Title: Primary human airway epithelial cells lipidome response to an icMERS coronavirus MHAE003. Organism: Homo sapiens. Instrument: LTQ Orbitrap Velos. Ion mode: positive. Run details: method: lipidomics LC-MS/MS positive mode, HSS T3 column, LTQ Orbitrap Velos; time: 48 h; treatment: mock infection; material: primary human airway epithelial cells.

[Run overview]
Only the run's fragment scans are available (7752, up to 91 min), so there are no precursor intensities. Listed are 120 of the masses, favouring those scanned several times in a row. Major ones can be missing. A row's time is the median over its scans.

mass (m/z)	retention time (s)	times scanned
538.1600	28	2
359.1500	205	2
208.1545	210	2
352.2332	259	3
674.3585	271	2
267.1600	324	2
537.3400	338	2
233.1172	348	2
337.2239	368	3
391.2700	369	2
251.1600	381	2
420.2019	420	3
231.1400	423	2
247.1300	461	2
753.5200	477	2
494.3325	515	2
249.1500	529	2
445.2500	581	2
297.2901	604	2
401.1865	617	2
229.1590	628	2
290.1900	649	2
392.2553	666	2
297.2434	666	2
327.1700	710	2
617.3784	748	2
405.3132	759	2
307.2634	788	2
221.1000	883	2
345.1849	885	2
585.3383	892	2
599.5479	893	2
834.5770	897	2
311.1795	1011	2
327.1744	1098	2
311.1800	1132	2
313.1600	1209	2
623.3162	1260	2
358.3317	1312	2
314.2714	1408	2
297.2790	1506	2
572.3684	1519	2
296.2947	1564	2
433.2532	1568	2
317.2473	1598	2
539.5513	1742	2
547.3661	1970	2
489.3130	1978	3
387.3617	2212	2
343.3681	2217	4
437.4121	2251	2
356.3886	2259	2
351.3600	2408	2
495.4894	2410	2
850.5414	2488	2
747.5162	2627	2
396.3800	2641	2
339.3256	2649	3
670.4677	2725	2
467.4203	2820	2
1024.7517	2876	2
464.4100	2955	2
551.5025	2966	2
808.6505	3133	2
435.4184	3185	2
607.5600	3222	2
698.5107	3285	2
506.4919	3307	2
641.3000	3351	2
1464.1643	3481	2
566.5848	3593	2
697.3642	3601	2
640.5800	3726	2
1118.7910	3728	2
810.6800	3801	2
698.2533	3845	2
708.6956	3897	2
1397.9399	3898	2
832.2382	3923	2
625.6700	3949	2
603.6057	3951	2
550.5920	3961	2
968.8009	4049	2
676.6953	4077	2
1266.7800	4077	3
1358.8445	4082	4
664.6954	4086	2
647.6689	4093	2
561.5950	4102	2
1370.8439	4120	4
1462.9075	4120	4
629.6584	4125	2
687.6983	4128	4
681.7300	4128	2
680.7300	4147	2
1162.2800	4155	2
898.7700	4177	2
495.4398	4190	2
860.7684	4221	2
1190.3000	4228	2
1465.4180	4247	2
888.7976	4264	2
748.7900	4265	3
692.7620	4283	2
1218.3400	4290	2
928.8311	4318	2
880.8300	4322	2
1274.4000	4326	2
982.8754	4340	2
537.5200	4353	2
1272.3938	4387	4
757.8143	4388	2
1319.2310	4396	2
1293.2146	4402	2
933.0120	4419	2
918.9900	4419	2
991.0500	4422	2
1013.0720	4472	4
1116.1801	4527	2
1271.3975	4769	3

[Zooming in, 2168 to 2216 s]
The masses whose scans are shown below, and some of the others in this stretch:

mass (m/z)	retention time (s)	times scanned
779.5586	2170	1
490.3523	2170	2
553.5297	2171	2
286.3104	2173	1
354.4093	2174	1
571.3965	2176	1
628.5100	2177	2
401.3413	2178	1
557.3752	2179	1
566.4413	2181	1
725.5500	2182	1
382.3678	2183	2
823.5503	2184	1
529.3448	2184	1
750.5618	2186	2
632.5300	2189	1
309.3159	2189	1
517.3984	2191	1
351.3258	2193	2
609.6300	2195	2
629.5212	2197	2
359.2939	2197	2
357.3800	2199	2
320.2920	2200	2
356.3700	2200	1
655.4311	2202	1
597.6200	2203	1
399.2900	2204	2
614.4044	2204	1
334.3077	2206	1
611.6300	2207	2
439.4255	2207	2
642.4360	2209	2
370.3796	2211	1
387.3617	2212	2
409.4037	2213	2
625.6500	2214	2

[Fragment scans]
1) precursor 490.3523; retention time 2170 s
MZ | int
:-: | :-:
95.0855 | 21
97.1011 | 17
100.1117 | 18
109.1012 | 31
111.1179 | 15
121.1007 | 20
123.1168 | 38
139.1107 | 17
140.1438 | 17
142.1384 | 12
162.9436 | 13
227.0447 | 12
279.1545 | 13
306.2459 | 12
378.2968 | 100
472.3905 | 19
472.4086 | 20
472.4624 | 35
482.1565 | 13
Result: Tentative composition C29H48NO5+. A better scan would help confirm this.

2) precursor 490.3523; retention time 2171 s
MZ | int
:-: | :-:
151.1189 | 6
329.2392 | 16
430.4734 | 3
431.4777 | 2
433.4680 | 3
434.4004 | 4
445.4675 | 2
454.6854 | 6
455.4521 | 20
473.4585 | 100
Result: Tentative composition C29H48NO5+. A better scan would help confirm this. Much of the strong signal is not assigned to this ion.

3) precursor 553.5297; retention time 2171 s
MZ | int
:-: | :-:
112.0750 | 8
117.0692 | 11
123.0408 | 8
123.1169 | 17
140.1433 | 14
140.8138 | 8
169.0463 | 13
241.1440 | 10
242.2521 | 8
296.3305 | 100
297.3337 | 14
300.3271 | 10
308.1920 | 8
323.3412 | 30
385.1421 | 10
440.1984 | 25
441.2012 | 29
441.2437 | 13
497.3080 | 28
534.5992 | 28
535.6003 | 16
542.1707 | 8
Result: Low-mass fragments fit 140.1433 C9H18N+, 123.1169 C9H15+, 117.0692 C9H9+. Candidate ion formulas, none certain: C34H69N2O3+ 0.30. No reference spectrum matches.

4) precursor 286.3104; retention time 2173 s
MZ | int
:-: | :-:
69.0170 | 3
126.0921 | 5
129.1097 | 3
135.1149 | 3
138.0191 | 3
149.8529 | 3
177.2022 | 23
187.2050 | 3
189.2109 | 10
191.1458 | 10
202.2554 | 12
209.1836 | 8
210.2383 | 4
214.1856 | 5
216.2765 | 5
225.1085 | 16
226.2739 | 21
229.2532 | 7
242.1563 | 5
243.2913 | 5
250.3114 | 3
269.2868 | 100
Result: Ion formula C18H40NO+; adduct and structure open.

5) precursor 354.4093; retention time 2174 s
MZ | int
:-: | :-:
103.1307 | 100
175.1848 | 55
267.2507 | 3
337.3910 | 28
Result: Tentative composition C24H52N+. Much of the strong signal is not assigned to this ion.

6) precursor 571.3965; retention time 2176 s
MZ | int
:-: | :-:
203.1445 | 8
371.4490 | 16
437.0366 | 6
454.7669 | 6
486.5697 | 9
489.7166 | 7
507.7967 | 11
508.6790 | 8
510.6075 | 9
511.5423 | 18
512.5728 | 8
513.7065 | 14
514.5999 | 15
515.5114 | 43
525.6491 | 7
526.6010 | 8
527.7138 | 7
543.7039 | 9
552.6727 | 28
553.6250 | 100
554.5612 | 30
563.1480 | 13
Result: Tentative composition C33H56NaO6+. This ion alone may not settle the call.

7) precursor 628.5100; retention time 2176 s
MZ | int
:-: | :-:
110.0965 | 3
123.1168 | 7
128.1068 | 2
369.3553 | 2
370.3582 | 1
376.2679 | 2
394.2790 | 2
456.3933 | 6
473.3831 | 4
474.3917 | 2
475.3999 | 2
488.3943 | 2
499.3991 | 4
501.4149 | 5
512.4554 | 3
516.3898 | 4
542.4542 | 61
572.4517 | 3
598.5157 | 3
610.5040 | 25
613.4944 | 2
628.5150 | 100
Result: Low-mass fragments fit 123.1168 C9H15+. Candidate ion formulas, none certain: C36H70NO7+ 0.10. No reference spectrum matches.

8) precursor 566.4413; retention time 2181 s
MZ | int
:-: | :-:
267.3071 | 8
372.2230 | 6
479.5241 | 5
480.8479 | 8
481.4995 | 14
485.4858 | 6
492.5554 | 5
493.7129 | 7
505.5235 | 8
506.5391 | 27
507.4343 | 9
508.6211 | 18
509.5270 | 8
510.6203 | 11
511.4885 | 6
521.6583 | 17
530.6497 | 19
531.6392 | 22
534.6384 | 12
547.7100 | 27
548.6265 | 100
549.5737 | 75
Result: Tentative composition C33H60NO6+. A better scan would help confirm this. Much of the strong signal is not assigned to this ion.

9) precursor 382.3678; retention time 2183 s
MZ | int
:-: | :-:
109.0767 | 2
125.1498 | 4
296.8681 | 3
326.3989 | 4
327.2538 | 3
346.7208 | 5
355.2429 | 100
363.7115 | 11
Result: Tentative composition C24H48NO2+. Much of the strong signal is not assigned to this ion.

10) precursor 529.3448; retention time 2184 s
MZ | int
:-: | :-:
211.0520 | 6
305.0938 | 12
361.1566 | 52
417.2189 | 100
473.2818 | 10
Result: Tentative composition C32H50O4P+. Confidence 0.52.
Peaks: 211.0520 C10H12O3P+; 305.0938 C16H18O4P+; 361.1566 C20H26O4P+; 417.2189 C24H34O4P+; 473.2818 C28H42O4P+

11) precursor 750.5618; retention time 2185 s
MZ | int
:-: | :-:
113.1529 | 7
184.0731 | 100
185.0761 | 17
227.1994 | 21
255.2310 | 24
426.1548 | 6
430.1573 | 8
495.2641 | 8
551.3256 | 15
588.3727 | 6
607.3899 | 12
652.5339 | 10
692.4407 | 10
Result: Ion formula C40H81NO9P+; adduct and structure open. A better scan would help confirm this. Confidence 0.92.
Peaks: 184.0731 C5H15NO4P+; 227.1994 C14H27O2+; 255.2310 C16H31O2+

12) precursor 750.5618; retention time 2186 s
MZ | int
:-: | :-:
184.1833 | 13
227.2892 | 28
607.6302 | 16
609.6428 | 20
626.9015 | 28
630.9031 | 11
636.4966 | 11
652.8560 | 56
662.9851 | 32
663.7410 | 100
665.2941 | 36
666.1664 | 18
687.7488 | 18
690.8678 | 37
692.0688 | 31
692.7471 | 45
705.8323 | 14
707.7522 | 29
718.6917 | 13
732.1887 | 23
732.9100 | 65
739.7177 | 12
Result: Tentative composition C40H81NO9P+. A better scan would help confirm this. Much of the strong signal is not assigned to this ion.

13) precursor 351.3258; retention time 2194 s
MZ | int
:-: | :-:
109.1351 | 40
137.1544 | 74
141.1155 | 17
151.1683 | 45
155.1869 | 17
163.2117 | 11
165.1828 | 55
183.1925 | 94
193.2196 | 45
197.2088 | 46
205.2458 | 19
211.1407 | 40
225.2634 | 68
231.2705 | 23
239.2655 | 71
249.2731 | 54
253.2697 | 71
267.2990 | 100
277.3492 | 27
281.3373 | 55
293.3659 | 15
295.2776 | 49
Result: Ion formula C23H43O2+; adduct and structure open. A better scan would help confirm this. Much of the strong signal is not assigned to this ion.

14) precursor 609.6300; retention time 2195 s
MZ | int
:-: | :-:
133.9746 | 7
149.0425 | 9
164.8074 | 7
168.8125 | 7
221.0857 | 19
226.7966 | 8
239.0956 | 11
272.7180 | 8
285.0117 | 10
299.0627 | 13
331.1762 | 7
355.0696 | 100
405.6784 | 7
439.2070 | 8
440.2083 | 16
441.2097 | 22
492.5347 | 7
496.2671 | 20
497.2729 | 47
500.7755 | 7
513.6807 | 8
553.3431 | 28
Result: Likely siloxane background ion. A better scan would help confirm this. Confidence 0.93.

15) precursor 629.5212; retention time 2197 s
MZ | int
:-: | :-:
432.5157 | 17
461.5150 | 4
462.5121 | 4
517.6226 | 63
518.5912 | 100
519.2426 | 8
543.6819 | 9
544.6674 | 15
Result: Likely inorganic or metal-containing ion. Confidence 0.80.

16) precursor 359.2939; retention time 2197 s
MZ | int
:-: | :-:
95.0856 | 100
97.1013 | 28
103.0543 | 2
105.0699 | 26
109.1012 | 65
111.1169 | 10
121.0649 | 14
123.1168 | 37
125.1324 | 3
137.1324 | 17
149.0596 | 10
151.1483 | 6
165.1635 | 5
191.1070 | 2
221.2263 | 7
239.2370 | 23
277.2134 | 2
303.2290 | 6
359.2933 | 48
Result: Ion formula C24H39O2+; adduct and structure open. Confidence 0.99.
Peaks: 95.0856 C7H11+; 97.1013 C7H13+; 105.0699 C8H9+; 109.1012 C8H13+; 111.1169 C8H15+; 121.0649 C8H9O+; 123.1168 C9H15+; 137.1324 C10H17+; 149.0596 C9H9O2+; 151.1483 C11H19+; 165.1635 C12H21+; 221.2263 C16H29+; 239.2370 C16H31O+; 359.2933 precursor

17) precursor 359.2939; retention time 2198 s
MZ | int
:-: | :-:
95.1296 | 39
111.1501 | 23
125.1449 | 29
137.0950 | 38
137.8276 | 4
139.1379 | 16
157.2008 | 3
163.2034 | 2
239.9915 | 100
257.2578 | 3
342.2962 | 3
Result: Ion formula C24H39O2+; adduct and structure open. A better scan would help confirm this. Much of the strong signal is not assigned to this ion.

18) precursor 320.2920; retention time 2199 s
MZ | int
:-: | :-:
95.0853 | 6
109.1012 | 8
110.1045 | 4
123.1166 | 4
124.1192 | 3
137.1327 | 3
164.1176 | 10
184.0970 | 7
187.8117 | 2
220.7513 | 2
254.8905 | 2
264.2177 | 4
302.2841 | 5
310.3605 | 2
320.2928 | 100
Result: Tentative composition C21H38NO+.

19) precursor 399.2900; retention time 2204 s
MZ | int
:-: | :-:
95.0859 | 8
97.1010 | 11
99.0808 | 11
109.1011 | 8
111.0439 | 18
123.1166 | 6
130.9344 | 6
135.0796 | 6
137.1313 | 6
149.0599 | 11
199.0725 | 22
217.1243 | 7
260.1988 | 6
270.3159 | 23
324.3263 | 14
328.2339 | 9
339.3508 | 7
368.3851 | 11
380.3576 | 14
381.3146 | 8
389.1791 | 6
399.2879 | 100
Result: Low-mass fragments fit 123.1166 C9H15+, 109.1011 C8H13+, 99.0808 C6H11O+, 97.1010 C7H13+, 95.0859 C7H11+. No confident formula. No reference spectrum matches.

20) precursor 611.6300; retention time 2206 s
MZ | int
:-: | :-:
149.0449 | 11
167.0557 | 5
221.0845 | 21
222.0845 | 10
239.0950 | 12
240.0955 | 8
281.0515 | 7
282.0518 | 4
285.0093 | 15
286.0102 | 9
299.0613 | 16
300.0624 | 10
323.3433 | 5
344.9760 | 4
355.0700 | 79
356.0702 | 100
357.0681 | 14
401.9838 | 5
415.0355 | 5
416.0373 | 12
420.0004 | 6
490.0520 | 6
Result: Likely siloxane background ion. Confidence 0.95.

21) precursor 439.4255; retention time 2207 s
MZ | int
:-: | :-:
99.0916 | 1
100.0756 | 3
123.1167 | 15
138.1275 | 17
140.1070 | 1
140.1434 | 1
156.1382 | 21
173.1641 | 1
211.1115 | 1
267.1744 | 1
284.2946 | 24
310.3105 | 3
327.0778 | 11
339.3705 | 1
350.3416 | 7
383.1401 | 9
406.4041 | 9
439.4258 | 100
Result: [M+H]+ of C27H54N2O2; a weak lead is CCCCCCCCCCCCCCCCCC(=O)NC1CC(C)(C)N(O)C(C)(C)C1 or something close to it. Confidence 0.63.
Peaks: 100.0756 C5H10NO+; 123.1167 C9H15+; 138.1275 C9H16N+; 156.1382 C9H18NO+; 284.2946 C18H38NO+; 310.3105 C20H40NO+; 350.3416 C23H44NO+; 439.4258 precursor

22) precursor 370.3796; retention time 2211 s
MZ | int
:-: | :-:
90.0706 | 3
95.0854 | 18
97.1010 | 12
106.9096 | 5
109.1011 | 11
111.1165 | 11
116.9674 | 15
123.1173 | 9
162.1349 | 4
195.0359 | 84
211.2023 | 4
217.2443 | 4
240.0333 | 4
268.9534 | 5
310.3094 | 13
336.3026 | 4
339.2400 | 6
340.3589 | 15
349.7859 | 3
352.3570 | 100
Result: Low-mass fragments fit 123.1173 C9H15+, 111.1165 C8H15+, 109.1011 C8H13+, 97.1010 C7H13+, 95.0854 C7H11+. No confident formula. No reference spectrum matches.

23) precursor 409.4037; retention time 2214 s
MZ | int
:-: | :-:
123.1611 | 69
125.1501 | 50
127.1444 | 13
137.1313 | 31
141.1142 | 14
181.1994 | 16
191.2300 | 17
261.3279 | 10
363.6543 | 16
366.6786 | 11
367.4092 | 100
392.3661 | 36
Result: Ion formula C27H53O2+; adduct and structure open. A better scan would help confirm this. Much of the strong signal is not assigned to this ion.

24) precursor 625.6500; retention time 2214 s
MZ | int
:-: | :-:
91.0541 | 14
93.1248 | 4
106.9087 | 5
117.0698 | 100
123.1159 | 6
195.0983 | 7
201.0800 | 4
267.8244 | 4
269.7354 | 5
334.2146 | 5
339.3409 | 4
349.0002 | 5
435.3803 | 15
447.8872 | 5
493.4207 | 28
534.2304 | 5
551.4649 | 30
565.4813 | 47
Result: Low-mass fragments fit 117.0698 C9H9+, 91.0541 C7H7+. No confident formula. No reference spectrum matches.

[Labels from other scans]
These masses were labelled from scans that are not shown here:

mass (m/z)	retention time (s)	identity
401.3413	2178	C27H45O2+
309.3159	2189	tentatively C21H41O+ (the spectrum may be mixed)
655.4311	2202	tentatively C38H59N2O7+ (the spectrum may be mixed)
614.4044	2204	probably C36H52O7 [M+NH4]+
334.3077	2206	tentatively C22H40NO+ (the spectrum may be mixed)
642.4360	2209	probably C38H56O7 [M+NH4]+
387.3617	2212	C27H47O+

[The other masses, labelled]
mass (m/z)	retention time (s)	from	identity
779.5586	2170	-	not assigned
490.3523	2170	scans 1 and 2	tentatively C29H48NO5+
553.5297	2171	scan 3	not assigned
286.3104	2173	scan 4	probably C18H40NO+
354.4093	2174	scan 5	tentatively C24H52N+ (the spectrum may be mixed)
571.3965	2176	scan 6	tentatively C33H56NaO6+
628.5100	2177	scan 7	not assigned
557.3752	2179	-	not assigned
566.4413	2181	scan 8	tentatively C33H60NO6+ (the spectrum may be mixed)
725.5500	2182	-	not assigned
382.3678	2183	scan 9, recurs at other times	tentatively C24H48NO2+ (the spectrum may be mixed) (perhaps background, or a peak's tail)
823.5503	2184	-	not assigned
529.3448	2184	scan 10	tentatively C32H50O4P+
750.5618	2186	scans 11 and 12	probably C40H81NO9P+
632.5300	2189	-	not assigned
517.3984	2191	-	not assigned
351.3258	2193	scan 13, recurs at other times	probably C23H43O2+ (the spectrum may be mixed) (perhaps background, or a peak's tail)
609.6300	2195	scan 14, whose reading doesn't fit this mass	not assigned
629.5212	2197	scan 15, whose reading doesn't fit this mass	not assigned
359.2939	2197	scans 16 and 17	C24H39O2+
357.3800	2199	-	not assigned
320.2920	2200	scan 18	tentatively C21H38NO+
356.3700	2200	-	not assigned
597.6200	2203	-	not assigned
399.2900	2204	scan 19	not assigned
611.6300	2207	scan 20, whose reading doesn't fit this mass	not assigned
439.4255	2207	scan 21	tentatively CCCCCCCCCCCCCCCCCC(=O)NC1CC(C)(C)N(O)C(C)(C)C1 or an isomer, C27H54N2O2 [M+H]+, usually a lab contaminant
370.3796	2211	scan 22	not assigned
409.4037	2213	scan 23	probably C27H53O2+ (the spectrum may be mixed)
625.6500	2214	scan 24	not assigned